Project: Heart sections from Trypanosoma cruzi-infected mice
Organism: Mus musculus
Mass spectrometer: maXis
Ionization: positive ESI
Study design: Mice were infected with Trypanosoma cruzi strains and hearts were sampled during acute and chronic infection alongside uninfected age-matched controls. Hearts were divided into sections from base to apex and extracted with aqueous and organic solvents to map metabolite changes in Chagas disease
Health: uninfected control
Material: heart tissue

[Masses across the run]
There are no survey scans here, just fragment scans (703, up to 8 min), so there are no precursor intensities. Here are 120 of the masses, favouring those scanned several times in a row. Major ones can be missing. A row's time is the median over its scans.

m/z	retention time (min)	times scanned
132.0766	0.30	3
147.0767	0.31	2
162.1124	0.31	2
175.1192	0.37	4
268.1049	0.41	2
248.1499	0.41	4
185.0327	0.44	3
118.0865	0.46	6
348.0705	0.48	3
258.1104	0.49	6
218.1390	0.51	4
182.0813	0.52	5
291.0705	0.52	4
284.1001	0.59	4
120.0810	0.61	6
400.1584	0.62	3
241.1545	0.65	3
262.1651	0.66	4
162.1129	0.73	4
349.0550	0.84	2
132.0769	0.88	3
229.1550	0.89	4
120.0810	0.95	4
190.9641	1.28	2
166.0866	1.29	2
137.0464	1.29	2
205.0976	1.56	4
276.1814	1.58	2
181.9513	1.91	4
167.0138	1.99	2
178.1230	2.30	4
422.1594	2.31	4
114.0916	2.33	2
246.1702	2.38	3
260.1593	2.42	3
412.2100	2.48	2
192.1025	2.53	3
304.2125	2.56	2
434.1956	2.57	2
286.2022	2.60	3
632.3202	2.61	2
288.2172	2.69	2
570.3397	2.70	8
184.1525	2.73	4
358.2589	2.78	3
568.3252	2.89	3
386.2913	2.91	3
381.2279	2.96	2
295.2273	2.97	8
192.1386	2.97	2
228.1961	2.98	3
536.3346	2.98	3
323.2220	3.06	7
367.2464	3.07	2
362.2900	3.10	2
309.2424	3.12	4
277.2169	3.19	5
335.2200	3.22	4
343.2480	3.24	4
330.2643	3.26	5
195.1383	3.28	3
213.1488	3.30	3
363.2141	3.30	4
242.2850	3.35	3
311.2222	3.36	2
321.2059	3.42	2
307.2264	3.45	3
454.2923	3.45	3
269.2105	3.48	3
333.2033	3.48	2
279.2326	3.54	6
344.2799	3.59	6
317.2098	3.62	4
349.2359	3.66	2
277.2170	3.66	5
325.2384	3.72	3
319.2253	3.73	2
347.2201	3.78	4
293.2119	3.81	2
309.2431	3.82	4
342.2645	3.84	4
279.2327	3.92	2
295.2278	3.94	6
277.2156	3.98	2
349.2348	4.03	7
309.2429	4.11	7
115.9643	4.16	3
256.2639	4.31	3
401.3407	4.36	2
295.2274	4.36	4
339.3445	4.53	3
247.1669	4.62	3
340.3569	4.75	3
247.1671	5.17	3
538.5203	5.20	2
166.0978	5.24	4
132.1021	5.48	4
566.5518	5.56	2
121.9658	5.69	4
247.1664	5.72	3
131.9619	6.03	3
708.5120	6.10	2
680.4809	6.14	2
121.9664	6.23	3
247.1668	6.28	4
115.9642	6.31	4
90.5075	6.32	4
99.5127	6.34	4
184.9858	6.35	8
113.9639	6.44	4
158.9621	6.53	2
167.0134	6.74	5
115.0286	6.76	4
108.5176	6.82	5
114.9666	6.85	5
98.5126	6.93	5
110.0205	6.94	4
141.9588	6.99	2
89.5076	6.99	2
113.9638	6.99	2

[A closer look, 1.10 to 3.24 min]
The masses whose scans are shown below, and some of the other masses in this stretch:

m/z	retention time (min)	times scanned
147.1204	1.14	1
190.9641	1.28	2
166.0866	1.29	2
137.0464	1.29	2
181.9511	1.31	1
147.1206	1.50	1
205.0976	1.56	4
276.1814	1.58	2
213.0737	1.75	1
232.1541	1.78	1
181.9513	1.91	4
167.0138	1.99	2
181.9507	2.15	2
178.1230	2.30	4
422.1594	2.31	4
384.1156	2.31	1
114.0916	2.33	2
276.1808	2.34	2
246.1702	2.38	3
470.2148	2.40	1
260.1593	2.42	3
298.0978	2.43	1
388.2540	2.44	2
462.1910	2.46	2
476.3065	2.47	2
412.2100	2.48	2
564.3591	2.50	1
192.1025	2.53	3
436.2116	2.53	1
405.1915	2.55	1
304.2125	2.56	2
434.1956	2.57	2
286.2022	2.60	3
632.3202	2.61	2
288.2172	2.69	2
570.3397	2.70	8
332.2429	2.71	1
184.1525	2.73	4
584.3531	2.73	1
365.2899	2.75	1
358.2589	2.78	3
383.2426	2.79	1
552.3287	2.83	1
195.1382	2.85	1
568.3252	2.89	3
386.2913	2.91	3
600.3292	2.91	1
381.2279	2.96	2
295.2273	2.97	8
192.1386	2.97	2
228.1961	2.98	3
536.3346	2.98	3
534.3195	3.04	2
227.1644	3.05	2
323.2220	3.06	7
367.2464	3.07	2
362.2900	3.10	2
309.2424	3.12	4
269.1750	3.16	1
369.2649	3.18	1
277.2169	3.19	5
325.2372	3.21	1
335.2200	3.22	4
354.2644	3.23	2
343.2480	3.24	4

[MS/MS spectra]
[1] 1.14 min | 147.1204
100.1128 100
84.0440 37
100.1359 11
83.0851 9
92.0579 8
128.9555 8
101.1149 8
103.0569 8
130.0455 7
Likely formula C8H18S ([M+H]+, ion C8H19S+). Some main peaks are unassigned, so the spectrum may be mixed.

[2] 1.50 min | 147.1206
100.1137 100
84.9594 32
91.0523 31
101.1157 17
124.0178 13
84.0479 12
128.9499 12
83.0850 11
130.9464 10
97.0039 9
Ion formula probably C8H19S+. Some main peaks are unassigned, so the spectrum may be mixed.

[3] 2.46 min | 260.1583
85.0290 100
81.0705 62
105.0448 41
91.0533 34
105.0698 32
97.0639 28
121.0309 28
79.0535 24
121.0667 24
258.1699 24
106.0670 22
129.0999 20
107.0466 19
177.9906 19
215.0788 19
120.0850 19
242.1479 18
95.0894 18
Neutral losses: H2O to 242.1479. Tentative formulas, best first: C11H22N3O4+ 0.09. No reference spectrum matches.

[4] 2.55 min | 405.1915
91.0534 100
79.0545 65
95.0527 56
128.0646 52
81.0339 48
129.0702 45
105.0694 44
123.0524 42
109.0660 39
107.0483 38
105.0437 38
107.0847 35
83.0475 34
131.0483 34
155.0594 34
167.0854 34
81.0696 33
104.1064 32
Low-mass fragments fit 104.1064 C5H14NO+. Possible markers: 104.1064 (choline). No confident formula. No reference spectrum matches.

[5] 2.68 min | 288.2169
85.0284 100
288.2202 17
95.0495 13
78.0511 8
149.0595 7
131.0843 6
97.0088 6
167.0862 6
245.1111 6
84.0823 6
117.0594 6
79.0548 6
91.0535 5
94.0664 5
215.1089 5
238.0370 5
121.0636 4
The ion is C15H30NO4+. Likely class: Fatty Acyls.
Peak formulas, by exact mass:
m/z 79.0548 C6H7+
m/z 84.0823 C5H10N+
m/z 85.0284 C4H5O2+
m/z 91.0535 C7H7+
m/z 94.0664 C6H8N+
m/z 95.0495 C6H7O+
m/z 121.0636 C8H9O+
m/z 149.0595 C9H9O2+
m/z 288.2202 precursor

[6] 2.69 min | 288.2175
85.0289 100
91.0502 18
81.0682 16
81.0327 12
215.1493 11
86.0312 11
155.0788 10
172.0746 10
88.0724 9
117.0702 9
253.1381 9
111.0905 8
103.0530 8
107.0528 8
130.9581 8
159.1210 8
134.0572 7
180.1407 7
Ion formula probably C15H30NO4+.
Peak formulas, by exact mass:
m/z 81.0327 C5H5O+
m/z 85.0289 C4H5O2+
m/z 103.0530 C8H7+
m/z 117.0702 C9H9+

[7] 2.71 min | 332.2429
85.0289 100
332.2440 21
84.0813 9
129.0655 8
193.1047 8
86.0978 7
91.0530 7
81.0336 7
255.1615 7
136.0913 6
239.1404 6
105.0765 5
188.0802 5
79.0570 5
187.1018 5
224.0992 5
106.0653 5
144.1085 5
Ion formula probably C17H34NO5+. A better scan would help confirm this.
Peak formulas, by exact mass:
m/z 81.0336 C5H5O+
m/z 84.0813 C5H10N+
m/z 85.0289 C4H5O2+
m/z 86.0978 C5H12N+
m/z 91.0530 C7H7+
m/z 106.0653 C7H8N+
m/z 255.1615 C14H23O4+
m/z 332.2440 precursor

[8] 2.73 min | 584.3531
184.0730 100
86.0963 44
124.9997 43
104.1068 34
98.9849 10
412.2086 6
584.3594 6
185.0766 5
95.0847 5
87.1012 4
Low-mass fragments fit 104.1068 C5H14NO+, 86.0963 C5H12N+. Possible markers: 104.1068 (choline). No confident formula. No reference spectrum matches.

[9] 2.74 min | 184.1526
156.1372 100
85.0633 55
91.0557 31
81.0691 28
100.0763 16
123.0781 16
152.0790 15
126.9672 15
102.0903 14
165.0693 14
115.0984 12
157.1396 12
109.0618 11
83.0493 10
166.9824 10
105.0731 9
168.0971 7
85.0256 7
Reads as inorganic or metal-containing ion. A better scan would help confirm this.

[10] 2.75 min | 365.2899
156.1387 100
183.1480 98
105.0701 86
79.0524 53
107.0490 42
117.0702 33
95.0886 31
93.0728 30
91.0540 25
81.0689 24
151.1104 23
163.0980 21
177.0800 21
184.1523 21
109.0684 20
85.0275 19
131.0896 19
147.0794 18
The ion is C20H37N4O2+. A better scan would help confirm this.
Peak formulas, by exact mass:
m/z 81.0689 C6H9+
m/z 91.0540 C7H7+
m/z 105.0701 C8H9+
m/z 107.0490 C7H7O+
m/z 117.0702 C9H9+
m/z 156.1387 C9H18NO+
m/z 163.0980 C8H11N4+
m/z 183.1480 C10H19N2O+

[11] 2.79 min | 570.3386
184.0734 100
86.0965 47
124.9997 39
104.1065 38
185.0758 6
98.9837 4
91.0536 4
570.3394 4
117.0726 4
Low-mass fragments fit 104.1065 C5H14NO+, 86.0965 C5H12N+. Possible markers: 104.1065 (choline). No confident formula. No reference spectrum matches.

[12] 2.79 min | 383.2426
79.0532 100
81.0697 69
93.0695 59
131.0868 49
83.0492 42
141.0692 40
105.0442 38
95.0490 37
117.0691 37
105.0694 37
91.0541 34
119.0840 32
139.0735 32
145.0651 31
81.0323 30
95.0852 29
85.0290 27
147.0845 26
Ion formula probably C21H35O6+. Another ion of the same compound would help confirm this.
Peak formulas, by exact mass:
m/z 79.0532 C6H7+
m/z 81.0323 C5H5O+
m/z 81.0697 C6H9+
m/z 83.0492 C5H7O+
m/z 85.0290 C4H5O2+
m/z 91.0541 C7H7+
m/z 93.0695 C7H9+
m/z 95.0490 C6H7O+
m/z 95.0852 C7H11+
m/z 105.0694 C8H9+
m/z 117.0691 C9H9+
m/z 131.0868 C10H11+
m/z 141.0692 C11H9+
m/z 145.0651 C10H9O+

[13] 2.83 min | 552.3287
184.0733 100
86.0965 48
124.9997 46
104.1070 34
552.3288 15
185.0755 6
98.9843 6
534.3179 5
Tentatively the lipid LPC 18:2;O2 (C26H50NO9P, [M+H]+).
Peak formulas, by exact mass:
m/z 86.0965 C5H12N+
m/z 98.9843 H4O4P+
m/z 104.1070 C5H14NO+
m/z 124.9997 C2H6O4P+
m/z 184.0733 C5H15NO4P+
m/z 534.3179 C26H49NO8P+
m/z 552.3288 precursor

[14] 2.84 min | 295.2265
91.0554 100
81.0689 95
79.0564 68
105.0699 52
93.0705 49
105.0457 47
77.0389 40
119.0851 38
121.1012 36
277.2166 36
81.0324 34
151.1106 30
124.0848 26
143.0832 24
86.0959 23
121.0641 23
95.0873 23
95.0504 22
Neutral losses: H2O to 277.2166. Low-mass fragments fit 95.0873 C7H11+, 93.0705 C7H9+, 91.0554 C7H7+, 86.0959 C5H12N+. Possible markers: 91.0554 (benzyl or tropylium), 86.0959 (leucine or isoleucine immonium). No confident formula. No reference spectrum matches.

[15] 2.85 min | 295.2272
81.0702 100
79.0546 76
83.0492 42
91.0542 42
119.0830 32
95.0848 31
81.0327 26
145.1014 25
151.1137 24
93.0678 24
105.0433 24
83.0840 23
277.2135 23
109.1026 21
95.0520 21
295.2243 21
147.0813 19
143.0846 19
Ion formula probably C18H31O3+.
Peak formulas, by exact mass:
m/z 79.0546 C6H7+
m/z 81.0327 C5H5O+
m/z 81.0702 C6H9+
m/z 83.0492 C5H7O+
m/z 91.0542 C7H7+
m/z 95.0848 C7H11+
m/z 109.1026 C8H13+
m/z 143.0846 C11H11+
m/z 145.1014 C11H13+
m/z 147.0813 C10H11O+
m/z 151.1137 C10H15O+
m/z 295.2243 precursor

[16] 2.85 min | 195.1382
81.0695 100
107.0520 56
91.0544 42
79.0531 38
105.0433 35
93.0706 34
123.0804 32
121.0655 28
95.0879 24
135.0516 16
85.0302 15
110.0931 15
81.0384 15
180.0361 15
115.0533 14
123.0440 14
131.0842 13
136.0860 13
Likely formula C12H18O2 ([M+H]+, ion C12H19O2+).
Peak formulas, by exact mass:
m/z 79.0531 C6H7+
m/z 81.0695 C6H9+
m/z 85.0302 C4H5O2+
m/z 91.0544 C7H7+
m/z 93.0706 C7H9+
m/z 115.0533 C9H7+
m/z 121.0655 C8H9O+
m/z 123.0440 C7H7O2+
m/z 123.0804 C8H11O+
Ranked candidates for C12H18O2 [M+H]+:
Sedanolide, CCCCC1OC(=O)C2=CCCCC21, p=0.30
C=C(C)C1CC=C(C)C(OC(C)=O)C1, p=0.13
4,4-dimethyl-3-oxaspiro[5.5]undec-10-en-9-one, CC1(C)CC2(C=CC(=O)CC2)CCO1, p=0.03
something else, p=0.54

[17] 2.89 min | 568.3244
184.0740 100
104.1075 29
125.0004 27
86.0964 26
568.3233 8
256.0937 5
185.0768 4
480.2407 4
Tentatively the lipid PC 18:1;O2 (C26H50NO10P, [M+H]+).
Peak formulas, by exact mass:
m/z 86.0964 C5H12N+
m/z 104.1075 C5H14NO+
m/z 125.0004 C2H6O4P+
m/z 184.0740 C5H15NO4P+
m/z 256.0937 C8H19NO6P+
m/z 480.2407 C21H39NO9P+
m/z 568.3233 precursor

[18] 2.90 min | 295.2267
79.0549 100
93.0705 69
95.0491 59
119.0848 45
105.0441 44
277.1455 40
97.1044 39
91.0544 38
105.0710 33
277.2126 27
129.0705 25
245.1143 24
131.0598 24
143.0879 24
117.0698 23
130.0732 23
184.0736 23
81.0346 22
The ion is C18H31O3+.
Peak formulas, by exact mass:
m/z 79.0549 C6H7+
m/z 81.0346 C5H5O+
m/z 91.0544 C7H7+
m/z 93.0705 C7H9+
m/z 95.0491 C6H7O+
m/z 105.0710 C8H9+
m/z 117.0698 C9H9+
m/z 119.0848 C9H11+
m/z 129.0705 C10H9+

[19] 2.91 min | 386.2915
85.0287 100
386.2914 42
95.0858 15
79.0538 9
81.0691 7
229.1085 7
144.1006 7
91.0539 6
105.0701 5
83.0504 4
Lipid: CAR 14:1;O (C21H39NO5, [M+H]+).
Peak formulas, by exact mass:
m/z 79.0538 C6H7+
m/z 81.0691 C6H9+
m/z 83.0504 C5H7O+
m/z 85.0287 C4H5O2+
m/z 91.0539 C7H7+
m/z 95.0858 C7H11+
m/z 105.0701 C8H9+
m/z 229.1085 C11H17O5+
m/z 386.2914 precursor

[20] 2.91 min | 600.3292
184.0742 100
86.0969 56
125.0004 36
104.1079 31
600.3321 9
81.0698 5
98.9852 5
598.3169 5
Likely formula C30H50NO9P ([M+H]+, ion C30H51NO9P+). Likely class: Glycerophospholipids.
Peak formulas, by exact mass:
m/z 81.0698 C6H9+
m/z 86.0969 C5H12N+
m/z 98.9852 H4O4P+
m/z 104.1079 C5H14NO+
m/z 125.0004 C2H6O4P+
m/z 184.0742 C5H15NO4P+
m/z 600.3321 precursor

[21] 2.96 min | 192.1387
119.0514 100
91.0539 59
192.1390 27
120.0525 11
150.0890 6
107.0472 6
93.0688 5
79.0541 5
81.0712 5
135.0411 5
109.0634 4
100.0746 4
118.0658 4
The ion is C12H18NO+. A better scan would help confirm this. Some main peaks are unassigned, so the spectrum may be mixed.

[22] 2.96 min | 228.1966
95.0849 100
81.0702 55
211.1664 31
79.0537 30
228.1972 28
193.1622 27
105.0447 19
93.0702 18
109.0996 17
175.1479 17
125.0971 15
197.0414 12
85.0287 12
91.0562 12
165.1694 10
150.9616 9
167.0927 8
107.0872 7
The ion is C13H26NO2+.
Peak formulas, by exact mass:
m/z 79.0537 C6H7+
m/z 81.0702 C6H9+
m/z 85.0287 C4H5O2+
m/z 93.0702 C7H9+
m/z 95.0849 C7H11+
m/z 107.0872 C8H11+
m/z 125.0971 C8H13O+
m/z 175.1479 C13H19+
m/z 228.1972 precursor

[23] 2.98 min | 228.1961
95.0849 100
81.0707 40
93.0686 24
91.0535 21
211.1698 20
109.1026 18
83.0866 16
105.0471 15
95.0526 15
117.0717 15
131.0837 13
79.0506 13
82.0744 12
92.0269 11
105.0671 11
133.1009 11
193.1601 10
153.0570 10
The ion is C13H26NO2+.
Peak formulas, by exact mass:
m/z 81.0707 C6H9+
m/z 83.0866 C6H11+
m/z 91.0535 C7H7+
m/z 93.0686 C7H9+
m/z 95.0849 C7H11+
m/z 109.1026 C8H13+
m/z 117.0717 C9H9+
m/z 133.1009 C10H13+
m/z 193.1601 C13H21O+
m/z 211.1698 C13H23O2+

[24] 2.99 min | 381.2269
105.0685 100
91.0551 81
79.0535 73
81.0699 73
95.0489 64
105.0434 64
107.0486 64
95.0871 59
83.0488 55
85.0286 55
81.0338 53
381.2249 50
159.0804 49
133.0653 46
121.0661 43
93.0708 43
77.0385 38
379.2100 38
The ion is C21H33O6+.
Peak formulas, by exact mass:
m/z 77.0385 C6H5+
m/z 79.0535 C6H7+
m/z 81.0338 C5H5O+
m/z 81.0699 C6H9+
m/z 83.0488 C5H7O+
m/z 85.0286 C4H5O2+
m/z 91.0551 C7H7+
m/z 93.0708 C7H9+
m/z 95.0489 C6H7O+
m/z 95.0871 C7H11+
m/z 107.0486 C7H7O+
m/z 121.0661 C8H9O+
m/z 133.0653 C9H9O+
m/z 159.0804 C11H11O+
m/z 381.2249 precursor

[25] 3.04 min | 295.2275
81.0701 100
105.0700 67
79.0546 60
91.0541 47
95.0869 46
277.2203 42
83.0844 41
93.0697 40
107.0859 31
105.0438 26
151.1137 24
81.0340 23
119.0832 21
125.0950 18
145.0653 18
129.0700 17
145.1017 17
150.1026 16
The ion is C18H31O3+.
Peak formulas, by exact mass:
m/z 79.0546 C6H7+
m/z 81.0340 C5H5O+
m/z 81.0701 C6H9+
m/z 83.0844 C6H11+
m/z 91.0541 C7H7+
m/z 93.0697 C7H9+
m/z 95.0869 C7H11+
m/z 105.0700 C8H9+
m/z 107.0859 C8H11+
m/z 125.0950 C8H13O+
m/z 129.0700 C10H9+
m/z 145.0653 C10H9O+
m/z 145.1017 C11H13+
m/z 151.1137 C10H15O+

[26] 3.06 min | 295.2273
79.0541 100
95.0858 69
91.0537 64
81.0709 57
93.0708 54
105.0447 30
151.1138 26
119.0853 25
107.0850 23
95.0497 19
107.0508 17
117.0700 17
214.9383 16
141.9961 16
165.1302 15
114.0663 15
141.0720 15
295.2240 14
The ion is C18H31O3+.
Peak formulas, by exact mass:
m/z 79.0541 C6H7+
m/z 81.0709 C6H9+
m/z 91.0537 C7H7+
m/z 93.0708 C7H9+
m/z 95.0497 C6H7O+
m/z 95.0858 C7H11+
m/z 107.0508 C7H7O+
m/z 107.0850 C8H11+
m/z 117.0700 C9H9+
m/z 119.0853 C9H11+
m/z 141.0720 C11H9+
m/z 151.1138 C10H15O+

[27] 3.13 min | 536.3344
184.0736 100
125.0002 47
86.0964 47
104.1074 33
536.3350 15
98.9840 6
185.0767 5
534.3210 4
Likely formula C26H50NO8P ([M+H]+, ion C26H51NO8P+). Likely class: Glycerophospholipids.
Peak formulas, by exact mass:
m/z 86.0964 C5H12N+
m/z 98.9840 H4O4P+
m/z 104.1074 C5H14NO+
m/z 125.0002 C2H6O4P+
m/z 184.0736 C5H15NO4P+
m/z 536.3350 precursor

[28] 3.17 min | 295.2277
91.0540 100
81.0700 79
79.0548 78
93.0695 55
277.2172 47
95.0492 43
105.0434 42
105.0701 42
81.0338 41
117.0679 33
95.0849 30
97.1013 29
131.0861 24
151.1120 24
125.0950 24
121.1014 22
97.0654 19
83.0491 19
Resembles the [M+H]+ spectrum of 8-[3-oxo-2-[(E)-pent-2-enyl]cyclopenten-1-yl]octanoic acid (CCC=CCC1=C(CCCCCCCC(=O)O)CCC1=O, m/z 293.2111); the precursor differs by +H2. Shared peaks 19, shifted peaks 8. Ion C18H31O3+, neutral C18H30O3. The scaffold is a hypothesis.
Peak formulas, by exact mass:
m/z 79.0548 C6H7+
m/z 81.0700 C6H9+
m/z 91.0540 C7H7+
m/z 93.0695 C7H9+
m/z 95.0492 C6H7O+
m/z 95.0849 C7H11+
m/z 97.0654 C6H9O+
m/z 97.1013 C7H13+
m/z 105.0701 C8H9+
m/z 121.1014 C9H13+
m/z 125.0950 C8H13O+
m/z 131.0861 C10H11+
m/z 151.1120 C10H15O+
m/z 277.2172 C18H29O2+

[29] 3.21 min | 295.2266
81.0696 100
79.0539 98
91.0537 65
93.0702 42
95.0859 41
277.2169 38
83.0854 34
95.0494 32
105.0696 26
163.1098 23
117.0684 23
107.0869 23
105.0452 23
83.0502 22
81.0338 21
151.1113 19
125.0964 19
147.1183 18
The ion is C18H31O3+. A better scan would help confirm this.
Peak formulas, by exact mass:
m/z 79.0539 C6H7+
m/z 81.0338 C5H5O+
m/z 81.0696 C6H9+
m/z 83.0502 C5H7O+
m/z 83.0854 C6H11+
m/z 91.0537 C7H7+
m/z 93.0702 C7H9+
m/z 95.0494 C6H7O+
m/z 95.0859 C7H11+
m/z 105.0696 C8H9+
m/z 107.0869 C8H11+
m/z 125.0964 C8H13O+
m/z 147.1183 C11H15+
m/z 151.1113 C10H15O+
m/z 277.2169 C18H29O2+

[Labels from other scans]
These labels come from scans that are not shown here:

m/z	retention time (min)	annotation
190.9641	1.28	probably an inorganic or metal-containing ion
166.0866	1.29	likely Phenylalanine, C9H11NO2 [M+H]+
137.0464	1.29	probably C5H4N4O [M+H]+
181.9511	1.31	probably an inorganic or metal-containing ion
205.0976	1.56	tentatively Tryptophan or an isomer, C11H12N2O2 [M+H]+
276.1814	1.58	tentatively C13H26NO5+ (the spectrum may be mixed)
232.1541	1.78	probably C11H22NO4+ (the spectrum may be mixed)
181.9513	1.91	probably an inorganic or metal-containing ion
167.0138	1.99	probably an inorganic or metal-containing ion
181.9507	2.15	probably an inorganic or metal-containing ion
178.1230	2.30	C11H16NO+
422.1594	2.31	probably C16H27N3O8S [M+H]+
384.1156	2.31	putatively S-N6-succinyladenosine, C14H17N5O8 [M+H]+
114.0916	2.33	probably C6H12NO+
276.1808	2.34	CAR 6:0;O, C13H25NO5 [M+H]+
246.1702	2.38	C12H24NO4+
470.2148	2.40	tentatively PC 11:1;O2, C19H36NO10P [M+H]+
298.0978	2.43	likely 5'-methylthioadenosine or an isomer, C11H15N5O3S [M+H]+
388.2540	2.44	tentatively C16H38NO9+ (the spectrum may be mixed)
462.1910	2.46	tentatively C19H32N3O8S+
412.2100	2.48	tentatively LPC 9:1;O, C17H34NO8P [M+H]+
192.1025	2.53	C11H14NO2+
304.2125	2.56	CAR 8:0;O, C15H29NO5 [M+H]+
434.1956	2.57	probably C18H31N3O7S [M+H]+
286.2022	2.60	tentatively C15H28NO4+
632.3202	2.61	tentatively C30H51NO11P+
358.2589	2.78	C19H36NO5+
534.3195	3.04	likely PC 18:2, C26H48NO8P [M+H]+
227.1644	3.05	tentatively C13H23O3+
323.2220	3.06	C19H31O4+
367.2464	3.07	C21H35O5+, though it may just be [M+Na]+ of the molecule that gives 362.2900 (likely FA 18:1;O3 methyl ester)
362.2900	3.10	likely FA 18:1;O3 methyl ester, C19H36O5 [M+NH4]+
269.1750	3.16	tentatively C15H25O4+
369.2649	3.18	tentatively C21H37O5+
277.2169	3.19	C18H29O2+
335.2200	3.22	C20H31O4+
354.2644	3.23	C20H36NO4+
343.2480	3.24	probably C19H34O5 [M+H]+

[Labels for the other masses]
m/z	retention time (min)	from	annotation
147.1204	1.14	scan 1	probably C8H18S [M+H]+ (the spectrum may be mixed)
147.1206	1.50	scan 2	tentatively C8H19S+ (the spectrum may be mixed)
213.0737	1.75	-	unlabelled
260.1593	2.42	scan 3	unlabelled
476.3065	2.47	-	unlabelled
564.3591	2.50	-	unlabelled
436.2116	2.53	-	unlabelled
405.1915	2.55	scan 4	unlabelled
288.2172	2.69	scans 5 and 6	C15H30NO4+
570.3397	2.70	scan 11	unlabelled
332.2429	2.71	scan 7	tentatively C17H34NO5+
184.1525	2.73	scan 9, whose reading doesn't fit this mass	unlabelled
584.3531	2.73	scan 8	unlabelled
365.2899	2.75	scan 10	probably C20H37N4O2+
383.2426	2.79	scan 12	tentatively C21H35O6+
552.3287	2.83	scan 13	tentatively LPC 18:2;O2, C26H50NO9P [M+H]+
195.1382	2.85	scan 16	probably C12H18O2 [M+H]+
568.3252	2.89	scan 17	tentatively PC 18:1;O2, C26H50NO10P [M+H]+
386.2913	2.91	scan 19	CAR 14:1;O, C21H39NO5 [M+H]+
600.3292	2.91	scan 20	probably C30H50NO9P [M+H]+
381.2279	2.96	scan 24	C21H33O6+
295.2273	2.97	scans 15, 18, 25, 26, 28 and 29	probably C18H30O3 [M+H]+
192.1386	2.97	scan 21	probably C12H18NO+ (the spectrum may be mixed)
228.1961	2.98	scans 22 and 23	C13H26NO2+
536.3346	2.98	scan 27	probably C26H50NO8P [M+H]+
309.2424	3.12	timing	probably [M+H-2H2O]+ of the molecule that gives 362.2900 (likely FA 18:1;O3 methyl ester)
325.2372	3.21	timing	probably [M+H-H2O]+ of the molecule that gives 343.2480 (C19H34O5)

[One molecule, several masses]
- At 3.10 min, 2 masses probably come from one molecule, likely FA 18:1;O3 methyl ester (C19H36O5): 362.2900 [M+NH4]+ and 309.2424 [M+H-2H2O]+.
- At 3.24 min, 2 masses probably come from one molecule, C19H34O5: 343.2480 [M+H]+ and 325.2372 [M+H-H2O]+.